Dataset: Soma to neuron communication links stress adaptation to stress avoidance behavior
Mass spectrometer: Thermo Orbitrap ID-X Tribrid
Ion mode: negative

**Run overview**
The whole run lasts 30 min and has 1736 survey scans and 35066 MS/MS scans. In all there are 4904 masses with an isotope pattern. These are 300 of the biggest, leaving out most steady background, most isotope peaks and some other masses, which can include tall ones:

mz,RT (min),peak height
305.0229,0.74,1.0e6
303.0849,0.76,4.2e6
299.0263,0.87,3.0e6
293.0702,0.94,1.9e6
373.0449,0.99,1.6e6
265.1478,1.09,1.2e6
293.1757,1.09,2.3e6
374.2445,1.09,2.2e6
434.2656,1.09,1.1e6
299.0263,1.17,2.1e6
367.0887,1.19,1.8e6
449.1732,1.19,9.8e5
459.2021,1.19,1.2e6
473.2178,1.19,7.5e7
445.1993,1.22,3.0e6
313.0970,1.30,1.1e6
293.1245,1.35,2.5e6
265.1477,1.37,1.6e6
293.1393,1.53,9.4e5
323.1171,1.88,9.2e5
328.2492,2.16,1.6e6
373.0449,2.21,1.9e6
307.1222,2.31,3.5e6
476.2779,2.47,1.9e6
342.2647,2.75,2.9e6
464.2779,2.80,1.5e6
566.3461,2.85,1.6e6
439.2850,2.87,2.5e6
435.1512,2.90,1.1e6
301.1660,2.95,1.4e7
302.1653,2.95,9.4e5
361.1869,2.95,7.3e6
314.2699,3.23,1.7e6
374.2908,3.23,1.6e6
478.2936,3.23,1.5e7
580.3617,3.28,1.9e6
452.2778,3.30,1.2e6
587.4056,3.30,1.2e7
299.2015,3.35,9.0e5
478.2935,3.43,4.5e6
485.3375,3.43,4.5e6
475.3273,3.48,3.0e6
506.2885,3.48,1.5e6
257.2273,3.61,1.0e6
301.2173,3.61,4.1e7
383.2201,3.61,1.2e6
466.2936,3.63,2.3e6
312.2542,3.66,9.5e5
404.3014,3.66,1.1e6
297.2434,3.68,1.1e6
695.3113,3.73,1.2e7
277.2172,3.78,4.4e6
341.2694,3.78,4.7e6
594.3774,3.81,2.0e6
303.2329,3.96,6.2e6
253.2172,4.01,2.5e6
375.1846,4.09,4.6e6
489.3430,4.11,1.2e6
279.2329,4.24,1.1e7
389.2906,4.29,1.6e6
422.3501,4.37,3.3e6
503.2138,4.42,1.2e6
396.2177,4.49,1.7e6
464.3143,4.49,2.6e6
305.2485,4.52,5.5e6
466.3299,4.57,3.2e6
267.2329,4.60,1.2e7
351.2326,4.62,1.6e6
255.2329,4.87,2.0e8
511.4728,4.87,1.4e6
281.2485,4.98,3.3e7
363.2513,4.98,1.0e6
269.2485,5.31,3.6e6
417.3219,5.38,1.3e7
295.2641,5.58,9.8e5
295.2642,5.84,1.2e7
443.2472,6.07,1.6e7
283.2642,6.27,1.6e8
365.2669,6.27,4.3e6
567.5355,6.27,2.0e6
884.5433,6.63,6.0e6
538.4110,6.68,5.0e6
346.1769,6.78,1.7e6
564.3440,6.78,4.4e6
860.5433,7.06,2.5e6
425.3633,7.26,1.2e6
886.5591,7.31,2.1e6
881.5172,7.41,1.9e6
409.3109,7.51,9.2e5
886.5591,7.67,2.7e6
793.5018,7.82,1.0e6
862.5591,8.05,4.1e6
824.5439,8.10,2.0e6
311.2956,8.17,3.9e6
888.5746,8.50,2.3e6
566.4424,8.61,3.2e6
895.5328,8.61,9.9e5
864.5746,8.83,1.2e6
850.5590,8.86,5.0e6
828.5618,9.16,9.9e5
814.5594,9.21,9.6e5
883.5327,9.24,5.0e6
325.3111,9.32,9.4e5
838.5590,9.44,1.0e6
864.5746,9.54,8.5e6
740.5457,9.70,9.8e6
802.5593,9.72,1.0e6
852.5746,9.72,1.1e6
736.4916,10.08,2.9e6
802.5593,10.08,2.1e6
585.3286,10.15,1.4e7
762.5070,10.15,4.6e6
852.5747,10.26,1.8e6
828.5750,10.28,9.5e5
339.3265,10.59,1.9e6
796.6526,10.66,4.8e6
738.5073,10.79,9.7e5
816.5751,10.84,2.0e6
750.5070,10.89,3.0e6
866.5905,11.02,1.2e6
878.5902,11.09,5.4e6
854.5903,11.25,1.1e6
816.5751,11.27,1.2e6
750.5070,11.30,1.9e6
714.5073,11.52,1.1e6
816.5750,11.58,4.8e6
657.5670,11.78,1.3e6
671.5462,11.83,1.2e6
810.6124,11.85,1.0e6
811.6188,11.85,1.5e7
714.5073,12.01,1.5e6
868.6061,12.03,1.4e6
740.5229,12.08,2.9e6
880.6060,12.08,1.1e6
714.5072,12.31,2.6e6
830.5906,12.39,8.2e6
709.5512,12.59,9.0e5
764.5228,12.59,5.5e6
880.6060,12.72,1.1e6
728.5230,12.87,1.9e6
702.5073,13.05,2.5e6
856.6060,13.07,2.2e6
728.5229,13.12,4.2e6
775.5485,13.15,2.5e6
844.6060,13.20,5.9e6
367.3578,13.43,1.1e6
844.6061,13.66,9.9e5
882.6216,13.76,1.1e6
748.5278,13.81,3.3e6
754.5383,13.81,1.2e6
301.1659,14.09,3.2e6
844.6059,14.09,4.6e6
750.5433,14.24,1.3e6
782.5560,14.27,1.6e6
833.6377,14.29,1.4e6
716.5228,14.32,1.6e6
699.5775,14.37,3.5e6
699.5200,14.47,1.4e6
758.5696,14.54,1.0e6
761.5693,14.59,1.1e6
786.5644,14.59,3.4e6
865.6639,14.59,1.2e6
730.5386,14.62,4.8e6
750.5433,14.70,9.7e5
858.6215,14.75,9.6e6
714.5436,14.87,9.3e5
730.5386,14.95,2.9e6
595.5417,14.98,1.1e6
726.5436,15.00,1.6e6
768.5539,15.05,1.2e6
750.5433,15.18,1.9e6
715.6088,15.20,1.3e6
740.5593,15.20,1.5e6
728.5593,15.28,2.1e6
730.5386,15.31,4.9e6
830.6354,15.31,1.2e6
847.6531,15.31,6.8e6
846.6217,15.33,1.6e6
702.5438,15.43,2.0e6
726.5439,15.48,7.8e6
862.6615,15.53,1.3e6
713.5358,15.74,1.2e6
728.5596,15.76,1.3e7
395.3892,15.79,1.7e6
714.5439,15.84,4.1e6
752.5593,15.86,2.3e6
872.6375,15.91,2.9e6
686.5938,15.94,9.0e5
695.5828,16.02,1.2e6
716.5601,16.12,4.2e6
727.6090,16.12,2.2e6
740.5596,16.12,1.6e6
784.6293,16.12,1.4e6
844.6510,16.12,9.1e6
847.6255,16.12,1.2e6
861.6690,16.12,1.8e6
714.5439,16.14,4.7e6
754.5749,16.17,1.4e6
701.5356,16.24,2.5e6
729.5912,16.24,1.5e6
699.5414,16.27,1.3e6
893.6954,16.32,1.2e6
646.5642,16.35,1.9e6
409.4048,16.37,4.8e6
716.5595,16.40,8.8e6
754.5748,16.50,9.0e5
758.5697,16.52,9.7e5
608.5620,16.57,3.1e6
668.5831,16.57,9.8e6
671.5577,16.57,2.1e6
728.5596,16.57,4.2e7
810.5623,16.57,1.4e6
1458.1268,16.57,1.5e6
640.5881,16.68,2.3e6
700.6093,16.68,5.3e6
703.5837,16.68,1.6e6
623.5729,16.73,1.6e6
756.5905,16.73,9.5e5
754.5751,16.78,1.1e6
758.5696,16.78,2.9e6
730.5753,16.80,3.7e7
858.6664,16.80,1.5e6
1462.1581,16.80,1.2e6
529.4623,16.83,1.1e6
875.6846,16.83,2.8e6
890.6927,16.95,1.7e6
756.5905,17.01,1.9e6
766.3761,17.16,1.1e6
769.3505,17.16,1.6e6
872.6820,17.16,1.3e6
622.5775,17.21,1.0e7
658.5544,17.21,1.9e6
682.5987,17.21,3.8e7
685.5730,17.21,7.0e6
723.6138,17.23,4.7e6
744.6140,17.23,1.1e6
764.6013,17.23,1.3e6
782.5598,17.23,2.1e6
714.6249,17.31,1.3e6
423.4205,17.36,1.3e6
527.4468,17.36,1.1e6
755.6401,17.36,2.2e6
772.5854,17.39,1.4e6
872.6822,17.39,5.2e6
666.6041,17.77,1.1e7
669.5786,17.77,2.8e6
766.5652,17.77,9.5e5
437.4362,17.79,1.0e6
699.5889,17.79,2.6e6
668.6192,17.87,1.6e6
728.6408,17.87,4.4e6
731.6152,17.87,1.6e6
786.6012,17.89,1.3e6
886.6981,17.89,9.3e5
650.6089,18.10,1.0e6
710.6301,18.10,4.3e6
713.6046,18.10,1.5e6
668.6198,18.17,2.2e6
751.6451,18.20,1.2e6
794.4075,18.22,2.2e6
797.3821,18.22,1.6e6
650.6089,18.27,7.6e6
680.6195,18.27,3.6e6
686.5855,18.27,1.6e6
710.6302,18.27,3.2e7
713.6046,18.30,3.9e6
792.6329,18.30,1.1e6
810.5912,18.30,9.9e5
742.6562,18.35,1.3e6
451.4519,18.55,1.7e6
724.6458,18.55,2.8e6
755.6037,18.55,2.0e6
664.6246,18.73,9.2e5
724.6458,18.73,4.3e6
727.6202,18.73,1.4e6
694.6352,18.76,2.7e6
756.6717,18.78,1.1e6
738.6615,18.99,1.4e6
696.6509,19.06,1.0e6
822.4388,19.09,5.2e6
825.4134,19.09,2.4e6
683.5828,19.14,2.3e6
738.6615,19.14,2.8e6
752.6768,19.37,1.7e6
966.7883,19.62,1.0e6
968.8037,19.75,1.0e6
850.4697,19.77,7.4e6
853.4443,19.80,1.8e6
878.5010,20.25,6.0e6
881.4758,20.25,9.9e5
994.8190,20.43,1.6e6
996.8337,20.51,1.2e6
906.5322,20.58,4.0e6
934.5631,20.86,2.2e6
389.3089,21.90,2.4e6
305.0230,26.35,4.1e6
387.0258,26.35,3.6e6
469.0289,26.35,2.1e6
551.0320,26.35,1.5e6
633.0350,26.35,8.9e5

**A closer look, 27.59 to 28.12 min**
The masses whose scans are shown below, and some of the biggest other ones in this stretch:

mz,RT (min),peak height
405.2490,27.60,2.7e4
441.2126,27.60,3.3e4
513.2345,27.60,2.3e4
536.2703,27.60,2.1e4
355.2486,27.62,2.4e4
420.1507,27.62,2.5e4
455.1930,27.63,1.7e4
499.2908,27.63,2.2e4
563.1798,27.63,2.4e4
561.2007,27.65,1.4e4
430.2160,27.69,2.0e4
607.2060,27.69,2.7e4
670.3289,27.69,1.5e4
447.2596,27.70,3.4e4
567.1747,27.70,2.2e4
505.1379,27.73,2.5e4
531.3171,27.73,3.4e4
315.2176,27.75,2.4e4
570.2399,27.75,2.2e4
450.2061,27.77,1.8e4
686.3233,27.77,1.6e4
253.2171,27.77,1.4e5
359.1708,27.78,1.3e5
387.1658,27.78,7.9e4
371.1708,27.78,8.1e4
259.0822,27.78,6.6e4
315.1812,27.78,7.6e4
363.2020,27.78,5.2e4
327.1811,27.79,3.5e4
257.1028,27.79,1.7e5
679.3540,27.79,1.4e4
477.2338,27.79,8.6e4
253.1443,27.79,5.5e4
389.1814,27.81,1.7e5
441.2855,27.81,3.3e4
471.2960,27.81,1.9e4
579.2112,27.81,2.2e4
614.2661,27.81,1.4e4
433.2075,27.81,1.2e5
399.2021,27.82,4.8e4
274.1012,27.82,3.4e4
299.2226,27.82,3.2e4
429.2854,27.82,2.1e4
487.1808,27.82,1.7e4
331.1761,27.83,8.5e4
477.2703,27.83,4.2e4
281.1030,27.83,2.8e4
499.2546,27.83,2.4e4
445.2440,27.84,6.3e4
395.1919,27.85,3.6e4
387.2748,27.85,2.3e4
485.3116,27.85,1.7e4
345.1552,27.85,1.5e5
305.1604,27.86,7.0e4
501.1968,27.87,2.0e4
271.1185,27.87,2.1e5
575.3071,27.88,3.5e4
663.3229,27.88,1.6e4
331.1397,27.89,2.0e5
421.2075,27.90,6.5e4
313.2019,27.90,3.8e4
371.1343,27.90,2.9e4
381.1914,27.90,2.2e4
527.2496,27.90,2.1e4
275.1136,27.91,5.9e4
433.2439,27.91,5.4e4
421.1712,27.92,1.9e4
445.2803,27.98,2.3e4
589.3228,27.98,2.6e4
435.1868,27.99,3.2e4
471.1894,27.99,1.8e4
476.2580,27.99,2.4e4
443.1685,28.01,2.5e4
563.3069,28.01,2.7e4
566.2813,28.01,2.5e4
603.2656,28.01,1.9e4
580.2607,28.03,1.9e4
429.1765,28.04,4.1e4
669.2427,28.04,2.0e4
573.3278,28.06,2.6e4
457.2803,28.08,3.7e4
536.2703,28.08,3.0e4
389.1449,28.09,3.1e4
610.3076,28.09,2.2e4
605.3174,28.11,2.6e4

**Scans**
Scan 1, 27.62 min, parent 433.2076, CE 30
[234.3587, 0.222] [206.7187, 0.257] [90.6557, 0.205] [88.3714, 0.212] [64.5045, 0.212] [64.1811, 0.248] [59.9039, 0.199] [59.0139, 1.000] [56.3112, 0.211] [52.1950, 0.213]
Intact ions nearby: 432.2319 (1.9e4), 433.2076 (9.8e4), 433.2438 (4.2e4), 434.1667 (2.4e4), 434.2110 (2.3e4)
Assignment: Best ion formula, uncertain: C20H33O10-. A better scan would help confirm this. Some main peaks are unassigned, so the spectrum may be mixed.

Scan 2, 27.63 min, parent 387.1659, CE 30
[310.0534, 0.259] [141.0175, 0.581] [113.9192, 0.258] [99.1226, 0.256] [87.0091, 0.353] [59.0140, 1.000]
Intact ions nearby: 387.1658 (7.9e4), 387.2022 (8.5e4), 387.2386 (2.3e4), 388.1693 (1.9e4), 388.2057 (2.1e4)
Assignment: Best ion formula, uncertain: C18H27O9-. A better scan would help confirm this. The spectrum may be mixed.

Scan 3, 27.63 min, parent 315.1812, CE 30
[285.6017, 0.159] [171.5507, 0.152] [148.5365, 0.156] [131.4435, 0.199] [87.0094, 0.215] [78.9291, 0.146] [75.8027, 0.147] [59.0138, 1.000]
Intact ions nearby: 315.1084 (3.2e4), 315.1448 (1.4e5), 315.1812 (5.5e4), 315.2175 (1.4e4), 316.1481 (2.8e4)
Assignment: Composition C16H27O6-; not identified further. The spectrum may be mixed.
Assigned peaks:
- 87.0094 C3H3O3-
- 59.0138 C2H3O2-

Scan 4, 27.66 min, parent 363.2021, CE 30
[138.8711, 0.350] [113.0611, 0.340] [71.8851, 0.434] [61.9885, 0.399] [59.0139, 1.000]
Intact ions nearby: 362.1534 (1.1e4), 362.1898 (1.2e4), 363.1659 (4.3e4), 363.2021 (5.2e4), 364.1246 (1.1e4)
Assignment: Best ion formula, uncertain: C17H31O8-. The spectrum may be mixed.
Assigned peaks:
- 113.0611 C6H9O2-
- 59.0139 C2H3O2-

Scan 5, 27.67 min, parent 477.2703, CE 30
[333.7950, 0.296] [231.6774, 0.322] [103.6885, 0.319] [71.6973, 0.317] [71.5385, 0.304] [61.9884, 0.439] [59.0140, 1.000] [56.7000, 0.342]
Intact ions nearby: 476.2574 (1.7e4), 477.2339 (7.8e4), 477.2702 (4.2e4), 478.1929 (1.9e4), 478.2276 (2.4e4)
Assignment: Best ion formula, uncertain: C23H41O10-. Another ion of the same compound would help confirm this. Some main peaks are unassigned, so the spectrum may be mixed. The spectrum may be mixed.

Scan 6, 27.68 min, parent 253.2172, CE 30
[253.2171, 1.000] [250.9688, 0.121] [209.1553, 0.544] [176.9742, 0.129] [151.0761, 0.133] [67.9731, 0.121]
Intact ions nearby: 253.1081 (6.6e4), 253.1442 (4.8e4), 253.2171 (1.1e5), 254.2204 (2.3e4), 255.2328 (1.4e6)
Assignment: C16H29O2-; most likely C16H30O2 as [M-H]-. No structure assigned. The spectrum may be mixed.
Assigned peaks:
- 253.2171 C16H29O2- (precursor)
- 209.1553 C13H21O2-

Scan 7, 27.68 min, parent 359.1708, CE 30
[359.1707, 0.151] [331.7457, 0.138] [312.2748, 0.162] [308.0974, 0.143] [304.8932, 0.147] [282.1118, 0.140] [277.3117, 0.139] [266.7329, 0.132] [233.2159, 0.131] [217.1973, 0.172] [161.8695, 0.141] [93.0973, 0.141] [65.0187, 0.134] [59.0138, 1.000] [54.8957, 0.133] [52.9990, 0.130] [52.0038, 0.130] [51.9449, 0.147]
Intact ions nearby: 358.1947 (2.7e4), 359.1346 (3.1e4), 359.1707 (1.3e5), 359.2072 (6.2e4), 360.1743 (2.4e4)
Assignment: Best ion formula, uncertain: C17H27O8-. Some main peaks are unassigned, so the spectrum may be mixed.

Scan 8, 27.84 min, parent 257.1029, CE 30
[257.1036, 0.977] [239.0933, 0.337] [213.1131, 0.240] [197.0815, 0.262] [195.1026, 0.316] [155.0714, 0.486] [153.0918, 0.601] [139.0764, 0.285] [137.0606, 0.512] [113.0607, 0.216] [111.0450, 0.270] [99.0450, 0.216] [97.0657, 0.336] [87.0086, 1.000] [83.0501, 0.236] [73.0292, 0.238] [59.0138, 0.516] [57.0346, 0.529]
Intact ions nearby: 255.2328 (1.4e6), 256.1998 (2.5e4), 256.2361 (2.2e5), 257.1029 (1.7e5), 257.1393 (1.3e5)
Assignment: Composition C12H17O6-; not identified further.
Assigned peaks:
- 257.1036 C12H17O6- (precursor)
- 239.0933 C12H15O5-
- 213.1131 C11H17O4-
- 197.0815 C10H13O4-
- 195.1026 C11H15O3-
- 155.0714 C8H11O3-
- 153.0918 C9H13O2-
- 139.0764 C8H11O2-
- 137.0606 C8H9O2-
- 113.0607 C6H9O2-
- 111.0450 C6H7O2-
- 99.0450 C5H7O2-
- 97.0657 C6H9O-
- 87.0086 C3H3O3-
- 83.0501 C5H7O-
- 73.0292 C3H5O2-
- 59.0138 C2H3O2-
- 57.0346 C3H5O-

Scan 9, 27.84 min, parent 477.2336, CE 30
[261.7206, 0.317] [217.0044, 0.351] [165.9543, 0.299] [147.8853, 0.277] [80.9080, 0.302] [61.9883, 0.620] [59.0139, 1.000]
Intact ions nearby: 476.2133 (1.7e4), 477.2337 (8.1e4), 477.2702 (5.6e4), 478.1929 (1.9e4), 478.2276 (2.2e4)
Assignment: Best ion formula, uncertain: C22H37O11-. A better scan would help confirm this. Some main peaks are unassigned, so the spectrum may be mixed.

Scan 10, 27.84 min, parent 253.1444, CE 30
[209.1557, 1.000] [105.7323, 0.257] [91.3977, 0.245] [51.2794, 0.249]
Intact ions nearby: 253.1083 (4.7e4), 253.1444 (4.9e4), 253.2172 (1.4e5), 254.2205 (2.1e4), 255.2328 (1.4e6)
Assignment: Composition C14H21O4-; not identified further. A better scan would help confirm this. The spectrum may be mixed.
Assigned peaks:
- 209.1557 C13H21O2-

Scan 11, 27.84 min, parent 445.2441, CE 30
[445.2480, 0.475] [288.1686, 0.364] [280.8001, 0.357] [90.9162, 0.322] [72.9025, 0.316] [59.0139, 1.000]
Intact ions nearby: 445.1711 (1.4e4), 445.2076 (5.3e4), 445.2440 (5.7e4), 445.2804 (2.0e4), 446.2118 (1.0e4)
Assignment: Best ion formula, uncertain: C22H37O9-. A better scan would help confirm this. The spectrum may be mixed.

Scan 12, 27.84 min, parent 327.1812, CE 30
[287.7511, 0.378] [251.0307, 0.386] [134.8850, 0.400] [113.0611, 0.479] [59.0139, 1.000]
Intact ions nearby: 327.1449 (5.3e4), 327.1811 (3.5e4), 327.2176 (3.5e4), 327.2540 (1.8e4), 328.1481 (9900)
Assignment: Composition C17H27O6-; not identified further.
Assigned peaks:
- 113.0611 C6H9O2-
- 59.0139 C2H3O2-

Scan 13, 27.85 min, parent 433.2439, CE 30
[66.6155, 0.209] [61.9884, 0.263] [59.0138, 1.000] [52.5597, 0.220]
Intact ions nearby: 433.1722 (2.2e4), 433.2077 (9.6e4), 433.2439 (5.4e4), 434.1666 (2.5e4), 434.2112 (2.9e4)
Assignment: Best ion formula, uncertain: C21H37O9-. Another ion of the same compound would help confirm this. The spectrum may be mixed.
Assigned peaks:
- 59.0138 C2H3O2-

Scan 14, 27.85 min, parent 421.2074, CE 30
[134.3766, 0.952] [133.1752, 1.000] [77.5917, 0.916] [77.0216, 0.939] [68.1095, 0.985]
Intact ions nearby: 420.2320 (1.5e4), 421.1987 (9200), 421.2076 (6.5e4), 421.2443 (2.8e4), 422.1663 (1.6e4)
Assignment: Best ion formula, uncertain: C19H33O10-. Another ion of the same compound would help confirm this. Some main peaks are unassigned, so the spectrum may be mixed.

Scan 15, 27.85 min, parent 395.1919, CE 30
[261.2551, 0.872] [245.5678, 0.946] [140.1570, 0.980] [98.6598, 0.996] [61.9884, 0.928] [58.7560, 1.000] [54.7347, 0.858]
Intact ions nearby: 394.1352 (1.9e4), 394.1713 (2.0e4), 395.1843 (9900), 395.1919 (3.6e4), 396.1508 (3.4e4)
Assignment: Best ion formula, uncertain: C17H31O10-. Another ion of the same compound would help confirm this. Some main peaks are unassigned, so the spectrum may be mixed. The spectrum may be mixed.

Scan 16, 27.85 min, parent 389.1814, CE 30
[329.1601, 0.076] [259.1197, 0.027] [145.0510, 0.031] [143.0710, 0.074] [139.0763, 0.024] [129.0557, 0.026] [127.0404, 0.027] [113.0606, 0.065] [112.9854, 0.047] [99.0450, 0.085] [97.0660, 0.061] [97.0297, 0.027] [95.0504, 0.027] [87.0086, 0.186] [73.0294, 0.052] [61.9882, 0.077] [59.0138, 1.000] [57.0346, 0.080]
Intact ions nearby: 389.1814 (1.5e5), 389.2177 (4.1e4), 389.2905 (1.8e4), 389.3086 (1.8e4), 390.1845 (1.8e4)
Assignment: Composition C18H29O9-; not identified further.
Assigned peaks:
- 329.1601 C16H25O7-
- 143.0710 C7H11O3-
- 113.0606 C6H9O2-
- 99.0450 C5H7O2-
- 97.0660 C6H9O-
- 87.0086 C3H3O3-
- 73.0294 C3H5O2-
- 59.0138 C2H3O2-
- 57.0346 C3H5O-

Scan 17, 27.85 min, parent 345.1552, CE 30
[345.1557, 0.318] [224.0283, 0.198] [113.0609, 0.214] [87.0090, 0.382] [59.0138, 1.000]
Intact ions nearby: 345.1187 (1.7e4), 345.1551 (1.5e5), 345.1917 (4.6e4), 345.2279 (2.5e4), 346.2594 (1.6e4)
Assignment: Composition C16H25O8-; not identified further.
Assigned peaks:
- 345.1557 C16H25O8- (precursor)
- 113.0609 C6H9O2-
- 87.0090 C3H3O3-
- 59.0138 C2H3O2-

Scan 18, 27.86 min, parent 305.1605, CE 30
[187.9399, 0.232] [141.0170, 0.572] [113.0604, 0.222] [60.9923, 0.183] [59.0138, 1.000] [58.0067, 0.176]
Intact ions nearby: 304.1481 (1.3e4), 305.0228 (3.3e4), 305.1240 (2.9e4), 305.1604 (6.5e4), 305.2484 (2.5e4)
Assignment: Composition C14H25O7-; not identified further. Another ion of the same compound would help confirm this.
Assigned peaks:
- 113.0604 C6H9O2-
- 60.9923 CHO3-
- 59.0138 C2H3O2-

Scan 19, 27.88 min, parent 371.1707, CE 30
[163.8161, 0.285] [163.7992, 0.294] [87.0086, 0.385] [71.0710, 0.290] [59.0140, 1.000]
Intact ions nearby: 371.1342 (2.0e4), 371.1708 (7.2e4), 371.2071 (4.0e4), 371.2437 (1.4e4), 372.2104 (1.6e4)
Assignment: Composition C18H27O8-; not identified further.
Assigned peaks:
- 87.0086 C3H3O3-
- 59.0140 C2H3O2-

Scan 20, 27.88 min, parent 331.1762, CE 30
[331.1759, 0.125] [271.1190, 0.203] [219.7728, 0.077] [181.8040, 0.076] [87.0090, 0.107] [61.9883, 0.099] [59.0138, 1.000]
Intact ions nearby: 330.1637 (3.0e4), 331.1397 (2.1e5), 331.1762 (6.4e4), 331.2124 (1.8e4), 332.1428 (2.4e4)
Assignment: Composition C16H27O7-; not identified further.
Assigned peaks:
- 331.1759 C16H27O7- (precursor)
- 271.1190 C13H19O6-
- 87.0090 C3H3O3-
- 59.0138 C2H3O2-

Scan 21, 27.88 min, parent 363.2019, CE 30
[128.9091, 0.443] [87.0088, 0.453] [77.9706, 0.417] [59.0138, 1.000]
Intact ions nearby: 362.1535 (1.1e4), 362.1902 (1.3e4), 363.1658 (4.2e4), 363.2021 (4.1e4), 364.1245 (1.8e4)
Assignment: Composition C17H31O8-; not identified further.
Assigned peaks:
- 87.0088 C3H3O3-
- 59.0138 C2H3O2-

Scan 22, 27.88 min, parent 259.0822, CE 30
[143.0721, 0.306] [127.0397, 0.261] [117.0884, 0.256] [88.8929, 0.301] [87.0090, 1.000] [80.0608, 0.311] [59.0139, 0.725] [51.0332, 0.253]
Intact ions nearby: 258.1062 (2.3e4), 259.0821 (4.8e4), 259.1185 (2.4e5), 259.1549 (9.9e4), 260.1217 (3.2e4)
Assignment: Composition C11H15O7-; not identified further.
Assigned peaks:
- 143.0721 C7H11O3-
- 127.0397 C6H7O3-
- 87.0090 C3H3O3-
- 59.0139 C2H3O2-

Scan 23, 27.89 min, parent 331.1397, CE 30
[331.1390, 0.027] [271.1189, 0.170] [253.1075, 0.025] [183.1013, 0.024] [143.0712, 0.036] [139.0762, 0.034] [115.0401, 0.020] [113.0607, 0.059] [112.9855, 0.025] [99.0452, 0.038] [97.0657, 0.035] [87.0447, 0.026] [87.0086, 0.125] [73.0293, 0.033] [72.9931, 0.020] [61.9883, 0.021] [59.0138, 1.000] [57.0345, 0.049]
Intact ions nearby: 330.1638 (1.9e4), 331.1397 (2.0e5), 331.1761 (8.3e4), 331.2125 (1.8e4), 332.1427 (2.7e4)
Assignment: Composition C15H23O8-; not identified further.
Assigned peaks:
- 331.1390 C15H23O8- (precursor)
- 271.1189 C13H19O6-
- 113.0607 C6H9O2-
- 87.0086 C3H3O3-
- 59.0138 C2H3O2-
- 57.0345 C3H5O-

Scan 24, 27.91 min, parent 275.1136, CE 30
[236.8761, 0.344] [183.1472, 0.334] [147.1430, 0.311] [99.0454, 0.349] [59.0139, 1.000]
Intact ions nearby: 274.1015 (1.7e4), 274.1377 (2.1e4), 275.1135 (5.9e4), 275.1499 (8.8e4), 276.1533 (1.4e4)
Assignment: Composition C12H19O7-; not identified further.
Assigned peaks:
- 99.0454 C5H7O2-
- 59.0139 C2H3O2-

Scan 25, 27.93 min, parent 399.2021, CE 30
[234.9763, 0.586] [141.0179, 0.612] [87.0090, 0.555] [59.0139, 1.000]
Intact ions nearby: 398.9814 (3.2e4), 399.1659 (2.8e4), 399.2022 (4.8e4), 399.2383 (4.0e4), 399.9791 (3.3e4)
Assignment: Composition C20H31O8-; not identified further.
Assigned peaks:
- 87.0090 C3H3O3-
- 59.0139 C2H3O2-

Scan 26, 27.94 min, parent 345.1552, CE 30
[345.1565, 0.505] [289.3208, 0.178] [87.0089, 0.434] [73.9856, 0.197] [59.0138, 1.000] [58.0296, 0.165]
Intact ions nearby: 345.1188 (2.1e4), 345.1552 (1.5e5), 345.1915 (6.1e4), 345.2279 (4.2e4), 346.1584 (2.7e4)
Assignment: Composition C16H25O8-; not identified further.
Assigned peaks:
- 345.1565 C16H25O8- (precursor)
- 87.0089 C3H3O3-
- 59.0138 C2H3O2-

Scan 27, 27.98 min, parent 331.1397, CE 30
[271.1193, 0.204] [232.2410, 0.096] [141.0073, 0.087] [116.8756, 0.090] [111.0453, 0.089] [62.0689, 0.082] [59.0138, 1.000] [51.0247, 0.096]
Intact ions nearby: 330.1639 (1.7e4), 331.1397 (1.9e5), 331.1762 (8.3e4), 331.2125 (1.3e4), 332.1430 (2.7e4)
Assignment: Composition C15H23O8-; not identified further.
Assigned peaks:
- 271.1193 C13H19O6-
- 111.0453 C6H7O2-
- 59.0138 C2H3O2-
- 51.0247 C4H3-

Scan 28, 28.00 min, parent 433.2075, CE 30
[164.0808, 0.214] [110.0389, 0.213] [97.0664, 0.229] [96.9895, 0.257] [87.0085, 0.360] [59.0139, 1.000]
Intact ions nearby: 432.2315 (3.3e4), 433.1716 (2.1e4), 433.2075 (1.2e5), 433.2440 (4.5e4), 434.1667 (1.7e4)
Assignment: Composition C20H33O10-; not identified further.
Assigned peaks:
- 97.0664 C6H9O-
- 87.0085 C3H3O3-
- 59.0139 C2H3O2-

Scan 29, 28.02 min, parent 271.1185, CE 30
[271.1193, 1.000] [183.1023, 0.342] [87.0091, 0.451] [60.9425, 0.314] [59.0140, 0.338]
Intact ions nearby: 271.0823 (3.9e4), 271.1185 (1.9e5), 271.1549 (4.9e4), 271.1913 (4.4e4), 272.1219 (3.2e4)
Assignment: Composition C13H19O6-; not identified further.
Assigned peaks:
- 271.1193 C13H19O6- (precursor)
- 183.1023 C10H15O3-
- 87.0091 C3H3O3-
- 59.0140 C2H3O2-

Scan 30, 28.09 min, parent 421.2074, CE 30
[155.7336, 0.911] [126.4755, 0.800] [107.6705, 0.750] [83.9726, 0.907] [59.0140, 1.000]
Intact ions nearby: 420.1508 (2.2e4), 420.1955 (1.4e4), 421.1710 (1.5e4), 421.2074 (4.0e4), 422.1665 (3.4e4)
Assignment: Composition C19H33O10-; not identified further. Another ion of the same compound would help confirm this. Some main peaks are unassigned, so the spectrum may be mixed.

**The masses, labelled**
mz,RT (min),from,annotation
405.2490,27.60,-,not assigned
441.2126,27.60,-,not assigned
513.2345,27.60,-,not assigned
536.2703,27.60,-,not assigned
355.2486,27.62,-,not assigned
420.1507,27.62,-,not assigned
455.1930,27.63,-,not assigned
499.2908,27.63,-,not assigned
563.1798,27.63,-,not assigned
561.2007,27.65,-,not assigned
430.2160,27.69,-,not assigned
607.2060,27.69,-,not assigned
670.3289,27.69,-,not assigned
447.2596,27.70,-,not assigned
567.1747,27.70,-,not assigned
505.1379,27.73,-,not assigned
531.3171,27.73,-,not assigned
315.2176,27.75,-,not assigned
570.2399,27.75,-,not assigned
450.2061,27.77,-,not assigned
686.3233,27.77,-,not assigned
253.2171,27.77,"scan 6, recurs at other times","probably C16H30O2 [M-H]- (the spectrum may be mixed) (perhaps background, or a peak's tail)"
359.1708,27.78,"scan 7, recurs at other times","tentatively C17H27O8- (the spectrum may be mixed) (perhaps background, or a peak's tail)"
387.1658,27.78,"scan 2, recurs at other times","tentatively C18H27O9- (the spectrum may be mixed) (perhaps background, or a peak's tail)"
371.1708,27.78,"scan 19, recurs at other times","C18H27O8- (perhaps background, or a peak's tail)"
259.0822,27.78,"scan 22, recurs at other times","C11H15O7- (perhaps background, or a peak's tail)"
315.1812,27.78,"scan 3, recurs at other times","C16H27O6- (the spectrum may be mixed) (perhaps background, or a peak's tail)"
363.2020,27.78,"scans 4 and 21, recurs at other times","tentatively C17H31O8- (the spectrum may be mixed) (perhaps background, or a peak's tail)"
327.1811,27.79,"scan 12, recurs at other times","C17H27O6- (perhaps background, or a peak's tail)"
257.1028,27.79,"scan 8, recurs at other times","C12H17O6- (perhaps background, or a peak's tail)"
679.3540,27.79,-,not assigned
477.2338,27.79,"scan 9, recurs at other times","tentatively C22H37O11- (the spectrum may be mixed) (perhaps background, or a peak's tail)"
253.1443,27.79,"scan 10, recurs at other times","probably C14H21O4- (the spectrum may be mixed) (perhaps background, or a peak's tail)"
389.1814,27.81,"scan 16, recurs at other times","C18H29O9- (perhaps background, or a peak's tail)"
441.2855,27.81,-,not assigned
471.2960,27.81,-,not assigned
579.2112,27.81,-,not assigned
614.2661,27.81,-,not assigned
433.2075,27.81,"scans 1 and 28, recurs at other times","tentatively C20H33O10- (the spectrum may be mixed) (perhaps background, or a peak's tail)"
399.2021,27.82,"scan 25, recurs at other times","C20H31O8- (perhaps background, or a peak's tail)"
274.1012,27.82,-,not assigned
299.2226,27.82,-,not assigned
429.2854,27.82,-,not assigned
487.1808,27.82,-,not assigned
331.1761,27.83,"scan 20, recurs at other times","C16H27O7- (perhaps background, or a peak's tail)"
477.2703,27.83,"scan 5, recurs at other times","tentatively C23H41O10- (the spectrum may be mixed) (perhaps background, or a peak's tail)"
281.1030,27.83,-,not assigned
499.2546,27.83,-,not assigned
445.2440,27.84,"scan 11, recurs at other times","tentatively C22H37O9- (the spectrum may be mixed) (perhaps background, or a peak's tail)"
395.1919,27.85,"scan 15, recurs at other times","tentatively C17H31O10- (the spectrum may be mixed) (perhaps background, or a peak's tail)"
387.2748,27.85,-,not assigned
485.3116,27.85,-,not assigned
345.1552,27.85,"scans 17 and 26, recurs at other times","C16H25O8- (perhaps background, or a peak's tail)"
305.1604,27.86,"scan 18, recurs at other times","probably C14H25O7- (perhaps background, or a peak's tail)"
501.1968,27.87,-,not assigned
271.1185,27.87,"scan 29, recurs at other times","C13H19O6- (perhaps background, or a peak's tail)"
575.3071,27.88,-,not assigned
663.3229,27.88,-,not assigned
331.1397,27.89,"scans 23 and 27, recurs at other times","C15H23O8- (perhaps background, or a peak's tail)"
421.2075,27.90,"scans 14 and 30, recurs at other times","tentatively C19H33O10- (the spectrum may be mixed) (perhaps background, or a peak's tail)"
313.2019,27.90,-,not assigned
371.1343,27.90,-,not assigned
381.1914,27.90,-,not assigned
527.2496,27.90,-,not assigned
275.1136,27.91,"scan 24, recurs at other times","C12H19O7- (perhaps background, or a peak's tail)"
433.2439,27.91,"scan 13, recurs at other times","tentatively C21H37O9- (the spectrum may be mixed) (perhaps background, or a peak's tail)"
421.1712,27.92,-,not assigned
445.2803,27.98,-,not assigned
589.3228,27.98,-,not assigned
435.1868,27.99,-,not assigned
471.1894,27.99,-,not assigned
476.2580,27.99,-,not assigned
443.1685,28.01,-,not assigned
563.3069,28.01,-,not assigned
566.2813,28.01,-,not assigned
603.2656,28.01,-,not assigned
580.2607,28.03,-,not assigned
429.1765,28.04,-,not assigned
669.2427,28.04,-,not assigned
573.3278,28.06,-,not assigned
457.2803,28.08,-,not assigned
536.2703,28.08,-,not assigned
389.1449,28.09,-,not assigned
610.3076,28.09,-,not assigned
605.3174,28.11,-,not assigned